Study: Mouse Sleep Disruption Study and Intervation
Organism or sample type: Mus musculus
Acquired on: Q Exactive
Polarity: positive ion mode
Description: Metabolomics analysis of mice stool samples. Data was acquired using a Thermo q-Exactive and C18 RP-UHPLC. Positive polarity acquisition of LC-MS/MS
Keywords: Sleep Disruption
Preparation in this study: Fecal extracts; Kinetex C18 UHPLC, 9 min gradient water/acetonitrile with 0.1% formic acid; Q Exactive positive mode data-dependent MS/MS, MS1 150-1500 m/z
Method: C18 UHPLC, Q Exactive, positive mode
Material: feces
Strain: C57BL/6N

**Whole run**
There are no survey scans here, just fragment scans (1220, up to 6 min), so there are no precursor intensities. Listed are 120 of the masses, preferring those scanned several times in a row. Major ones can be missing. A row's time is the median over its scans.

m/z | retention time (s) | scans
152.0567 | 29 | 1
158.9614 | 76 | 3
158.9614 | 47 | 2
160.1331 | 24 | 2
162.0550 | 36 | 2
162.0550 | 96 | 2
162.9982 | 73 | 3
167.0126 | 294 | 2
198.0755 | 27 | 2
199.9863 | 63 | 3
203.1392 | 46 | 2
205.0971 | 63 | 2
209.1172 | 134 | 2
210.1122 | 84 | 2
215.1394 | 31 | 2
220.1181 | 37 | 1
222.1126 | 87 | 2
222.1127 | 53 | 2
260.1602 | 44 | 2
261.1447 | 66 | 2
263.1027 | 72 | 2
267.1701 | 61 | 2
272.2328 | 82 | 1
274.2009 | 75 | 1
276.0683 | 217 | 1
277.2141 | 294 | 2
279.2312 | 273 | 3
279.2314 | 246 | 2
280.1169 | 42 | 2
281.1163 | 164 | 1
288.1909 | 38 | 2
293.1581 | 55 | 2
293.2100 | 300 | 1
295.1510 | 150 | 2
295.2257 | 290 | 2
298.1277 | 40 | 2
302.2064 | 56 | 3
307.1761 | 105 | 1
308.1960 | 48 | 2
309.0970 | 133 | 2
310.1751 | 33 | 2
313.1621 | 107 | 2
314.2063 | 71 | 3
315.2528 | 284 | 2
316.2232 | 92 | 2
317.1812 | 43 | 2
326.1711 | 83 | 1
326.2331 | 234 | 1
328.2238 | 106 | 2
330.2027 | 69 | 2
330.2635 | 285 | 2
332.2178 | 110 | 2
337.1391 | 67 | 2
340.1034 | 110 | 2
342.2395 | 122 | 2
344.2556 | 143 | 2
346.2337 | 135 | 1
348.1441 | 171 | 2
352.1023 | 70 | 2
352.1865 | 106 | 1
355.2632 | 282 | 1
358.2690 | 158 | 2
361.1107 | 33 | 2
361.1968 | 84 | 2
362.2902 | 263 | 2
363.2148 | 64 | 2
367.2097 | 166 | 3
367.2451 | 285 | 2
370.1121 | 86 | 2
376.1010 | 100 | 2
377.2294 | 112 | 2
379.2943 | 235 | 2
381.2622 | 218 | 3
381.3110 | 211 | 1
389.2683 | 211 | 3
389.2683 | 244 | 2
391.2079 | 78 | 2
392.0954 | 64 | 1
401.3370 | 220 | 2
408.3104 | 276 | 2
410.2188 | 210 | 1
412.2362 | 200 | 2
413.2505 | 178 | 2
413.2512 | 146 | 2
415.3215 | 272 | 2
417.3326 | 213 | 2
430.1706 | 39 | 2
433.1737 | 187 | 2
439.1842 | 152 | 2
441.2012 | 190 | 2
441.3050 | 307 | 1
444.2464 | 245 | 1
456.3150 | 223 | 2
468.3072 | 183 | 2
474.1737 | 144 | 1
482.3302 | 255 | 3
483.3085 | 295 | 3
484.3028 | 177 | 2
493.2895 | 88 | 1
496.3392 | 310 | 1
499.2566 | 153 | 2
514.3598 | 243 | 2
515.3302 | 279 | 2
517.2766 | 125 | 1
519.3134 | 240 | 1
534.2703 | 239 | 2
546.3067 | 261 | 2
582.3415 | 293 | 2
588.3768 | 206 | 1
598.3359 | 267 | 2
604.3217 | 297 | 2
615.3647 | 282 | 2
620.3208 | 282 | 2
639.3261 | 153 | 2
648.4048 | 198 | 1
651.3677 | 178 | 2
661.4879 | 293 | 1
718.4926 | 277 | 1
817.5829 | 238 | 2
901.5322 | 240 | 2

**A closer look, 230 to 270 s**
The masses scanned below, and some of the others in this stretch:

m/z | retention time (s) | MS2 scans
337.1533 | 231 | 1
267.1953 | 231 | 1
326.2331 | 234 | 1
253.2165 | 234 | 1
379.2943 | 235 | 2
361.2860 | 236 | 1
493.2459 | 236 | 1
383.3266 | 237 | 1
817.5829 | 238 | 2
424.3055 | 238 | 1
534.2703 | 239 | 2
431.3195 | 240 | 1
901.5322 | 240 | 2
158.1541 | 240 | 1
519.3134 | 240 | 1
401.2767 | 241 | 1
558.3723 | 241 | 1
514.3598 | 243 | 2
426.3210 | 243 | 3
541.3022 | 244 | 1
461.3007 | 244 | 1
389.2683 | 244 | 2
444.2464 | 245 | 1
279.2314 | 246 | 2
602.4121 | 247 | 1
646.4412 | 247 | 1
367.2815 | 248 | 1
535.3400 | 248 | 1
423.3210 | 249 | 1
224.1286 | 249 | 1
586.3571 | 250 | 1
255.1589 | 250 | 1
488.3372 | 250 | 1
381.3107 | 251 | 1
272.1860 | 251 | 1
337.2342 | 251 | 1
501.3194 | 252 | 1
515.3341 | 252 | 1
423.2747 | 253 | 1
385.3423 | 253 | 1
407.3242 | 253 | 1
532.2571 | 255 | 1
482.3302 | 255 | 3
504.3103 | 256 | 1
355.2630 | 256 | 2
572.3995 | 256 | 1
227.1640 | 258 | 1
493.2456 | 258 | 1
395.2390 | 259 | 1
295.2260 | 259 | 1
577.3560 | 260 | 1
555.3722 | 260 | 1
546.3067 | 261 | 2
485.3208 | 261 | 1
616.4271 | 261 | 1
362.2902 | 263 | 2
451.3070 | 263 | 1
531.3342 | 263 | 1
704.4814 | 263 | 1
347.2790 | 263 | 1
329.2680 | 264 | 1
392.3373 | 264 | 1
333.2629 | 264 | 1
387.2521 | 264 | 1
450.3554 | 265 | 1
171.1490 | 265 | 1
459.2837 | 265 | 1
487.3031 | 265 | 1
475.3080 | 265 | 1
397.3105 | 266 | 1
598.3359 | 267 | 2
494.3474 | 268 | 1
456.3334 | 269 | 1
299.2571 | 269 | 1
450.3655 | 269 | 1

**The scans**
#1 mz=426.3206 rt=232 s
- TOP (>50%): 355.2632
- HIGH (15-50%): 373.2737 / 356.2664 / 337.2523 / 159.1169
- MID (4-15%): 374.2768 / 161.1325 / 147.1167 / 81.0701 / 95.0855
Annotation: Tentative: cholic acid (C24H40O5, [M+NH4]+), CC(CCC(=O)O)C1CCC2C3C(O)CC4CC(O)CCC4(C)C3CC(O)C12C, or a close isomer.
Fragment ions:
- 373.2737: C24H37O3+ (2 H2O + NH3 lost)
- 355.2632: C24H35O2+
- 337.2523: C24H33O+
- 161.1325: C12H17+
- 159.1169: C12H15+
- 147.1167: C11H15+
- 95.0855: C7H11+
- 81.0701: C6H9+

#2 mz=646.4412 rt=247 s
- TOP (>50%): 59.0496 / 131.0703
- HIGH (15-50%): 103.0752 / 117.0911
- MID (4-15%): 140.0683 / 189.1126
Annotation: Best ion formula, uncertain: C30H64NO13+.
Fragment ions:
- 189.1126: C9H17O4+
- 131.0703: C6H11O3+
- 117.0911: C6H13O2+
- 103.0752: C5H11O2+
- 59.0496: C3H7O+

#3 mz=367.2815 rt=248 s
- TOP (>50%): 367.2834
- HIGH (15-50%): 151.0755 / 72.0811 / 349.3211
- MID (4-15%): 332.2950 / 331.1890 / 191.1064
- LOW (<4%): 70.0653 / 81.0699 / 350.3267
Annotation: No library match. Formula: undetermined. Small ions: 81.0699 C6H9+, 72.0811 C4H10N+, 70.0653 C4H8N+.

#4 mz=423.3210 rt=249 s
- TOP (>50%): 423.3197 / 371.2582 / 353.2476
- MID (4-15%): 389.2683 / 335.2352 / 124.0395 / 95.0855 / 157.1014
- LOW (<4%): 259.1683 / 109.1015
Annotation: Best ion formula, uncertain: C24H43N2O4+. A better scan would help confirm this. Much of the strong signal is not assigned to this ion.

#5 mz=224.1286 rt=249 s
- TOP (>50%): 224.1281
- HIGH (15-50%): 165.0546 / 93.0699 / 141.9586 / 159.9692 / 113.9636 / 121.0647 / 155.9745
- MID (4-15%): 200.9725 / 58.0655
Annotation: The ion is C12H18NO3+.

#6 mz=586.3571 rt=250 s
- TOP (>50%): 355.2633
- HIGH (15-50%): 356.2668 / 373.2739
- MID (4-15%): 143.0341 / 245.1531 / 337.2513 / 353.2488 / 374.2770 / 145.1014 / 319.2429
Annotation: Ion C30H52NO10+, likely [M+NH4]+ of C30H48O10; structure open. Much of the strong signal is not assigned to this ion.

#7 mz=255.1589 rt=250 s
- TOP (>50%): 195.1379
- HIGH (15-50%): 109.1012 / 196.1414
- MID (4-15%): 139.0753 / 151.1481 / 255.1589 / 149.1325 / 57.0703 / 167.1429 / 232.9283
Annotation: Ion C14H23O4+, likely [M+H]+ of C14H22O4; structure open.
Fragment ions:
- 255.1589: C14H23O4+ (precursor)
- 195.1379: C12H19O2+ (C2H4O2 lost)
- 167.1429: C11H19O+ (C3H4O3 lost)
- 151.1481: C11H19+
- 149.1325: C11H17+
- 139.0753: C8H11O2+
- 109.1012: C8H13+
- 57.0703: C4H9+

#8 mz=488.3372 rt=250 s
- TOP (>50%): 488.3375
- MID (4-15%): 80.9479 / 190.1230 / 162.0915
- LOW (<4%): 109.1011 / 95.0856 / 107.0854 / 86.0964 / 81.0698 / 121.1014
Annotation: Best ion formula, uncertain: C29H46NO5+. This ion alone may not settle the call.
Fragment ions:
- 488.3375: C29H46NO5+ (precursor)
- 190.1230: C12H16NO+
- 162.0915: C10H12NO+
- 121.1014: C9H13+
- 109.1011: C8H13+
- 107.0854: C8H11+
- 95.0856: C7H11+
- 81.0698: C6H9+

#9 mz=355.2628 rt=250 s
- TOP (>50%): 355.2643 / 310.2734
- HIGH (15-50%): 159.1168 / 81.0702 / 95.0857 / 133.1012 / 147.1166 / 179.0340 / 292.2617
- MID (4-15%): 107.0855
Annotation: The ion is C24H35O2+. May be an in-source fragment.
Fragment ions:
- 355.2643: C24H35O2+ (precursor)
- 159.1168: C12H15+
- 147.1166: C11H15+
- 133.1012: C10H13+
- 107.0855: C8H11+
- 95.0857: C7H11+
- 81.0702: C6H9+

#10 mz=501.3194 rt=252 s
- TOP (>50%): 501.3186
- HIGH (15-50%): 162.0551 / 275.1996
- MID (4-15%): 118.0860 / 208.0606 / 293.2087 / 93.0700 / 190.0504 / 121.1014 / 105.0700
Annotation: The ion is C30H45O6+. A better scan would help confirm this.

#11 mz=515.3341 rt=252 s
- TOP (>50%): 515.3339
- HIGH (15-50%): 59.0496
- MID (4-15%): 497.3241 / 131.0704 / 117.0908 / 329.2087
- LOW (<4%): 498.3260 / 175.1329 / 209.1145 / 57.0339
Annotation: Ion C29H48NaO6+, likely [M+Na]+ of C29H48O6; structure open.
Fragment ions:
- 515.3339: C29H48NaO6+ (precursor)
- 497.3241: C29H46NaO5+ (H2O lost)
- 209.1145: C10H18NaO3+
- 175.1329: C9H19O3+
- 131.0704: C6H11O3+
- 117.0908: C6H13O2+
- 59.0496: C3H7O+
- 57.0339: C3H5O+

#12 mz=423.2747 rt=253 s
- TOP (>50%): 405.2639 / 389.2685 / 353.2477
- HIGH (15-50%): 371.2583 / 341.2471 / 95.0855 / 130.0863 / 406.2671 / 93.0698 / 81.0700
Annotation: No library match. Candidate ion formulas, none certain: C25H35N4O2+, score 0.28. Mass differences fit H2O to 405.2639. Small ions: 95.0855 C7H11+, 93.0698 C7H9+, 81.0700 C6H9+.

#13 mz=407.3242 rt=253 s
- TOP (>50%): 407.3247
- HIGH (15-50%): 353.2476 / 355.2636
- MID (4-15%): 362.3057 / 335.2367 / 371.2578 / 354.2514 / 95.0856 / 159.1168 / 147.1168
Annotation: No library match. Formula: undetermined. Small ions: 159.1168 C12H15+, 147.1168 C11H15+, 95.0856 C7H11+.

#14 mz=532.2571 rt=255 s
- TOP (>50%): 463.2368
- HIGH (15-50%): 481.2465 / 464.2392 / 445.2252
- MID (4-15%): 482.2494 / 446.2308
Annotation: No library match. Candidate ion formulas, none certain: C25H42NO9S+, score 0.44.

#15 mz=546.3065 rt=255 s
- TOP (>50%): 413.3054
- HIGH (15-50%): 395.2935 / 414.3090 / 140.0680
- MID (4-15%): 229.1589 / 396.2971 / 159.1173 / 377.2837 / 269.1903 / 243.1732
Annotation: Best ion formula, uncertain: C27H48NO8S+.
Fragment ions:
- 413.3054: C24H45O3S+
- 269.1903: C19H25O+
- 243.1732: C17H23O+
- 229.1589: C16H21O+
- 159.1173: C12H15+

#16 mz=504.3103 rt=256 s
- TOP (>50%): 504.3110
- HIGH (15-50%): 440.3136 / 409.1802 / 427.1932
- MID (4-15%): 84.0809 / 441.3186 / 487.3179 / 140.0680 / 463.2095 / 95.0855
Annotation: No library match. Formula: undetermined. Small ions: 95.0855 C7H11+, 84.0809 C5H10N+.

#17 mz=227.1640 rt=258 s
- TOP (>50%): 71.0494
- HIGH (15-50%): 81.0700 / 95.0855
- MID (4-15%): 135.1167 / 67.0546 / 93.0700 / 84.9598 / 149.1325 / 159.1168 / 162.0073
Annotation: A weak lead: FA 12:2;O methyl ester, C13H22O3, [M+H]+.
Fragment ions:
- 159.1168: C12H15+
- 149.1325: C11H17+ (C2H6O3 lost)
- 135.1167: C10H15+ (C3H8O3 lost)
- 95.0855: C7H11+
- 93.0700: C7H9+
- 81.0700: C6H9+
- 71.0494: C4H7O+
- 67.0546: C5H7+

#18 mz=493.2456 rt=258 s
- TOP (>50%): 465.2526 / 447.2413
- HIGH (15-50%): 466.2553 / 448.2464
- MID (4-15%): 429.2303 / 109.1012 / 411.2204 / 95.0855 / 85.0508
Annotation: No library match. Formula: undetermined. Mass differences fit CO to 465.2526, CH2O2 to 447.2413. Small ions: 109.1012 C8H13+, 95.0855 C7H11+.

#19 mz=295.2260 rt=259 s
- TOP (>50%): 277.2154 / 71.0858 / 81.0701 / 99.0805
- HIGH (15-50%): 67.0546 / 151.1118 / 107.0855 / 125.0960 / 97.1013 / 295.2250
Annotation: A weak lead: FA 18:3;O, C18H30O3, [M+H]+.
Fragment ions:
- 295.2250: C18H31O3+ (precursor)
- 277.2154: C18H29O2+ (H2O lost)
- 151.1118: C10H15O+
- 125.0960: C8H13O+
- 107.0855: C8H11+
- 99.0805: C6H11O+
- 97.1013: C7H13+
- 81.0701: C6H9+
- 71.0858: C5H11+
- 67.0546: C5H7+

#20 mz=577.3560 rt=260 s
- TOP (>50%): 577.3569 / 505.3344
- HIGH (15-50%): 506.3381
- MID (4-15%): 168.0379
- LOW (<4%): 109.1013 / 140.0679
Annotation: Best ion formula, uncertain: C27H54NaO11+. A better scan would help confirm this.
Possible structures for C27H54O11 [M+Na]+ (probability):
- CCCCCCCCOCCOCCOCCOCCOCCOCCOCCOCCOCCC(=O)O 0.32
- something else 0.68
Fragment ions:
- 577.3569: C27H54NaO11+ (precursor)
- 109.1013: C8H13+

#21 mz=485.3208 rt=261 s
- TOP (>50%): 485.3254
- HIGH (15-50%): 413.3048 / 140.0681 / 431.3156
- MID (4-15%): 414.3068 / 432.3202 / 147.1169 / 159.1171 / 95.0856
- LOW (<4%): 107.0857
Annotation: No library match. Formula: undetermined. Small ions: 159.1171 C12H15+, 147.1169 C11H15+, 107.0857 C8H11+, 95.0856 C7H11+.

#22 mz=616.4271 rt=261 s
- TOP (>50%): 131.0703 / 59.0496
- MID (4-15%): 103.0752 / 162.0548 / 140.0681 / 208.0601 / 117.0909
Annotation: Ion C29H62NO12+, likely [M+NH4]+ of C29H58O12; structure open.
Fragment ions:
- 208.0601: C10H10NO4+
- 162.0548: C9H8NO2+
- 131.0703: C6H11O3+
- 117.0909: C6H13O2+
- 103.0752: C5H11O2+
- 59.0496: C3H7O+

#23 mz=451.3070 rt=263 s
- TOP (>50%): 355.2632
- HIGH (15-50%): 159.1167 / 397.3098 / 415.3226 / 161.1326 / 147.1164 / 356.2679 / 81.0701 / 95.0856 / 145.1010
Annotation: Ion C26H43O6+, likely [M+H]+ of C26H42O6; structure open. A better scan would help confirm this.
Fragment ions:
- 355.2632: C24H35O2+
- 161.1326: C12H17+
- 159.1167: C12H15+
- 147.1164: C11H15+
- 145.1010: C11H13+
- 95.0856: C7H11+
- 81.0701: C6H9+

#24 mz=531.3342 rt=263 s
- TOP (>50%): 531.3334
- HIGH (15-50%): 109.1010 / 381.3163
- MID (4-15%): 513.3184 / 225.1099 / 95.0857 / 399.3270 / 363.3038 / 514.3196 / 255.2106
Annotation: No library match. Formula: undetermined. Small ions: 109.1010 C8H13+, 95.0857 C7H11+.

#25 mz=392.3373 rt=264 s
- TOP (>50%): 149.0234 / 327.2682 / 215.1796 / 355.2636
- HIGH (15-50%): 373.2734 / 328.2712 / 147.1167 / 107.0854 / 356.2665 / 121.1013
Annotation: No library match. Formula: undetermined. Small ions: 147.1167 C11H15+, 121.1013 C9H13+, 107.0854 C8H11+.

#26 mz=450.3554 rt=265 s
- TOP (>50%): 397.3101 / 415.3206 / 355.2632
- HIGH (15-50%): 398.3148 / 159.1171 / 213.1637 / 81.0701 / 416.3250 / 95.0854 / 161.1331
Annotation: Ion C27H48NO4+, likely [M+NH4]+ of C27H44O4; structure open.
Possible structures for C27H44O4 [M+NH4]+ (probability):
- 3beta,7alpha-Dihydroxy-5-cholestenoate, CC(CCCC(C)C1CCC2C3C(O)C=C4CC(O)CCC4(C)C3CCC12C)C(=O)O 0.17
- CC(CCCC(C)C1CCC2C3=CCC4CC(O)CCC4(C)C3CC(O)C21C)C(=O)O (in silico) 0.03
- something else 0.80
Fragment ions:
- 415.3206: C27H43O3+ (H2O + NH3 lost)
- 397.3101: C27H41O2+ (2 H2O + NH3 lost)
- 355.2632: C24H35O2+
- 213.1637: C16H21+
- 161.1331: C12H17+
- 159.1171: C12H15+
- 95.0854: C7H11+
- 81.0701: C6H9+

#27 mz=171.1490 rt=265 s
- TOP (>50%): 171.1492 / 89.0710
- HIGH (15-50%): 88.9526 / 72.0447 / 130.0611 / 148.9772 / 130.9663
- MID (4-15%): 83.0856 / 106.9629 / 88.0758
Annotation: Ion C9H19N2O+, likely [M+H]+ of C9H18N2O; structure open.

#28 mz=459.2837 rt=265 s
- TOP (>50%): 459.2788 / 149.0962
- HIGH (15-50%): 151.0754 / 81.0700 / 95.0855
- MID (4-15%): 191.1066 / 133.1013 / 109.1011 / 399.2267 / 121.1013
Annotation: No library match. Candidate ion formulas, none certain: C26H39N2O5+, score 0.20. Small ions: 133.1013 C10H13+, 121.1013 C9H13+, 109.1011 C8H13+, 95.0855 C7H11+, 81.0700 C6H9+.

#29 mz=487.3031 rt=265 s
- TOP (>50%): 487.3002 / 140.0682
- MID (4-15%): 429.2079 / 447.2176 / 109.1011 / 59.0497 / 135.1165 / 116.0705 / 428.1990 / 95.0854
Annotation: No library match. Formula: undetermined. Small ions: 135.1165 C10H15+, 116.0705 C5H10NO2+, 109.1011 C8H13+, 95.0854 C7H11+, 59.0497 C3H7O+.

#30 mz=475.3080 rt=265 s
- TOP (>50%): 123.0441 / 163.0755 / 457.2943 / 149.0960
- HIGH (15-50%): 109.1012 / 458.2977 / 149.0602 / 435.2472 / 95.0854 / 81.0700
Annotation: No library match. Formula: undetermined. Small ions: 109.1012 C8H13+, 95.0854 C7H11+, 81.0700 C6H9+.

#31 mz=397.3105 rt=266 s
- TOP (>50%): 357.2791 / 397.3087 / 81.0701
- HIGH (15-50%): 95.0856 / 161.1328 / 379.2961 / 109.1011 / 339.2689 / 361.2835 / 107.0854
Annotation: Appears at about the same time as scan 26, and the two masses fit one molecule, C27H44O4, as [M+NH4]+ there and [M+H-2H2O]+ here. The ion is then C27H41O2+.
Fragment ions:
- 397.3087: C27H41O2+ (precursor)
- 357.2791: C24H37O2+ (C3H4 lost)
- 339.2689: C24H35O+ (C3H6O lost)
- 161.1328: C12H17+
- 109.1011: C8H13+
- 107.0854: C8H11+
- 95.0856: C7H11+
- 81.0701: C6H9+

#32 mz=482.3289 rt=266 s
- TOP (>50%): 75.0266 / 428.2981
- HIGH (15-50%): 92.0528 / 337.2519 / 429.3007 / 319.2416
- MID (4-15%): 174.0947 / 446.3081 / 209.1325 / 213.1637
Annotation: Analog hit: Met-CA | CSCCC(NC(=O)CCC(C)C1CCC2C3C(O)CC4CC(O)CCC4(C)C3CC(O)C12C)C(=O)O | [M+H]+ | delta -58.0055 | -C2H2O2. (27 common, 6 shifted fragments) Formula C27H47NO4S, [M+H]+. The formula is firmer than the structure.
Fragment ions:
- 446.3081: C27H44NO2S+ (2 H2O lost)
- 428.2981: C27H42NOS+ (3 H2O lost)
- 337.2519: C24H33O+
- 319.2416: C24H31+
- 213.1637: C16H21+
- 209.1325: C16H17+
- 174.0947: C8H16NOS+
- 92.0528: C3H10NS+
- 75.0266: C3H7S+

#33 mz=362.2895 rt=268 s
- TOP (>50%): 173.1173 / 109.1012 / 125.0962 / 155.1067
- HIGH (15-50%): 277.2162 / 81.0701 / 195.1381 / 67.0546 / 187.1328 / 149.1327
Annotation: Likely the lipid FA 19:1;O3 (C19H36O5, [M+NH4]+).
Fragment ions:
- 277.2162: C18H29O2+
- 195.1381: C12H19O2+
- 187.1328: C10H19O3+
- 173.1173: C9H17O3+
- 155.1067: C9H15O2+
- 149.1327: C11H17+
- 125.0962: C8H13O+
- 109.1012: C8H13+
- 81.0701: C6H9+
- 67.0546: C5H7+

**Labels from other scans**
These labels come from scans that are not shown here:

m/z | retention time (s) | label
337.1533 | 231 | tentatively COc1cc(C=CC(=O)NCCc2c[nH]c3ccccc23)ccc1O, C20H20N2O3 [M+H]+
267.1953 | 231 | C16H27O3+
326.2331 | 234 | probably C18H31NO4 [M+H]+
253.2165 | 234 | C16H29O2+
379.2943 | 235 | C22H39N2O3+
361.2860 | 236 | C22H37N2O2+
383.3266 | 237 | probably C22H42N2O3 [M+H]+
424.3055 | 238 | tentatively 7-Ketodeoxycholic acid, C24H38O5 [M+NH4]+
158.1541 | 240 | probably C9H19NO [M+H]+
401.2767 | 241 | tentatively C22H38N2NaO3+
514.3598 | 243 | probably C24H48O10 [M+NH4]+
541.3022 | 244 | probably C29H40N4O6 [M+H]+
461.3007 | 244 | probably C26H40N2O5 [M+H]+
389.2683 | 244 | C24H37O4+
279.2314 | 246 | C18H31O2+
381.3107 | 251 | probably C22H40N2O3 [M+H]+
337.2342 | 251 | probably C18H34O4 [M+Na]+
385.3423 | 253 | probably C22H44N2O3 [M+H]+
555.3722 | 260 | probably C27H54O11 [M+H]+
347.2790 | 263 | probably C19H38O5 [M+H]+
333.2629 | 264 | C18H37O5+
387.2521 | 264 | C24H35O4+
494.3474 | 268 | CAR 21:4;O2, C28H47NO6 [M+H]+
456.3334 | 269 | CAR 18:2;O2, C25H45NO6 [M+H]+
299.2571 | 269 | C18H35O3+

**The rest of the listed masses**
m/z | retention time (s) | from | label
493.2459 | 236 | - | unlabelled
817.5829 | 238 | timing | probably [2M+H]+ of the molecule that gives 426.3210 (tentatively cholic acid or an isomer)
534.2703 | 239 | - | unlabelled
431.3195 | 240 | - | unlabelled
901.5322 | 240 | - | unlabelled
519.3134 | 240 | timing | probably [M+Na]+ of the molecule that gives 514.3598 (C24H48O10)
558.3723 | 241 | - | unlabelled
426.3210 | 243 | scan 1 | tentatively cholic acid or an isomer, C24H40O5 [M+NH4]+
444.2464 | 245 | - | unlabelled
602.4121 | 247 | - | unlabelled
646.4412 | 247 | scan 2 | tentatively C30H64NO13+
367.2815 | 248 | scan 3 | unlabelled
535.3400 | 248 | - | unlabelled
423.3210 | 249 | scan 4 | tentatively C24H43N2O4+ (the spectrum may be mixed)
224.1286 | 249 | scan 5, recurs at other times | probably C12H18NO3+ (perhaps background, or a peak's tail)
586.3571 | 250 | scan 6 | probably C30H48O10 [M+NH4]+ (the spectrum may be mixed)
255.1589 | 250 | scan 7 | probably C14H22O4 [M+H]+
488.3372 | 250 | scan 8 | tentatively C29H46NO5+
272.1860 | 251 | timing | probably [M+NH4]+ of the molecule that gives 255.1589 (C14H22O4)
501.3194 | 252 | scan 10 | probably C30H45O6+
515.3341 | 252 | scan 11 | probably C29H48O6 [M+Na]+
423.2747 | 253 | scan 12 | unlabelled
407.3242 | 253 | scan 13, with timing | probably [M+Na]+ of the molecule that gives 385.3423 (C22H44N2O3)
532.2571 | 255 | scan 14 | unlabelled
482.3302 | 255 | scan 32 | probably C27H47NO4S [M+H]+
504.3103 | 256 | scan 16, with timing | probably [M+Na]+ of the molecule that gives 482.3302 (C27H47NO4S)
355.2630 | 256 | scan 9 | C24H35O2+
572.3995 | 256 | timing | probably [M+NH4]+ of the molecule that gives 555.3722 (C27H54O11)
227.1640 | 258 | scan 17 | tentatively FA 12:2;O methyl ester, C13H22O3 [M+H]+
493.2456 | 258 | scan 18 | unlabelled
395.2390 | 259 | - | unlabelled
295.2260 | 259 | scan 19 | tentatively FA 18:3;O, C18H30O3 [M+H]+
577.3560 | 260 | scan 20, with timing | probably [M+Na]+ of the molecule that gives 555.3722 (C27H54O11)
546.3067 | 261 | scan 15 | tentatively C27H48NO8S+
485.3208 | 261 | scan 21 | unlabelled
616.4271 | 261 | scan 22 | probably C29H58O12 [M+NH4]+
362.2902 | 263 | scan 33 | likely FA 19:1;O3, C19H36O5 [M+NH4]+
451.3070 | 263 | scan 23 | probably C26H42O6 [M+H]+
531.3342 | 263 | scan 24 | unlabelled
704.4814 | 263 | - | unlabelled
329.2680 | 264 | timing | probably [M+H-H2O]+ of the molecule that gives 347.2790 (C19H38O5)
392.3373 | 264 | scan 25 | unlabelled
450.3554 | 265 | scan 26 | probably C27H44O4 [M+NH4]+
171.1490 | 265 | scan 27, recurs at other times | probably C9H18N2O [M+H]+ (perhaps background, or a peak's tail)
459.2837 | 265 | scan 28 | unlabelled
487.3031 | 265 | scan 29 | unlabelled
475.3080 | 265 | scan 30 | unlabelled
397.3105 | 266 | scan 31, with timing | probably [M+H-2H2O]+ of the molecule that gives 450.3554 (C27H44O4)
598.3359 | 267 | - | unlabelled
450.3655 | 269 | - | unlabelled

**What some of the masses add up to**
- At 243 s, 2 masses probably come from one molecule, C24H48O10: 514.3598 [M+NH4]+ and 519.3134 [M+Na]+.
- At 243 s, 2 masses probably come from one molecule, tentatively cholic acid or an isomer (C24H40O5): 426.3210 [M+NH4]+ and 817.5829 [2M+H]+.
- At 250 s, 2 masses probably come from one molecule, C14H22O4: 255.1589 [M+H]+ and 272.1860 [M+NH4]+.
- At 253 s, 2 masses probably come from one molecule, C22H44N2O3: 385.3423 [M+H]+ and 407.3242 [M+Na]+.
- At 255 s, 2 masses probably come from one molecule, C27H47NO4S: 482.3302 [M+H]+ and 504.3103 [M+Na]+.
- At 260 s, 3 masses probably come from one molecule, C27H54O11: 555.3722 [M+H]+, 577.3560 [M+Na]+ and 572.3995 [M+NH4]+.
- At 263 s, 2 masses probably come from one molecule, C19H38O5: 347.2790 [M+H]+ and 329.2680 [M+H-H2O]+.
- At 265 s, 2 masses probably come from one molecule, C27H44O4: 450.3554 [M+NH4]+ and 397.3105 [M+H-2H2O]+.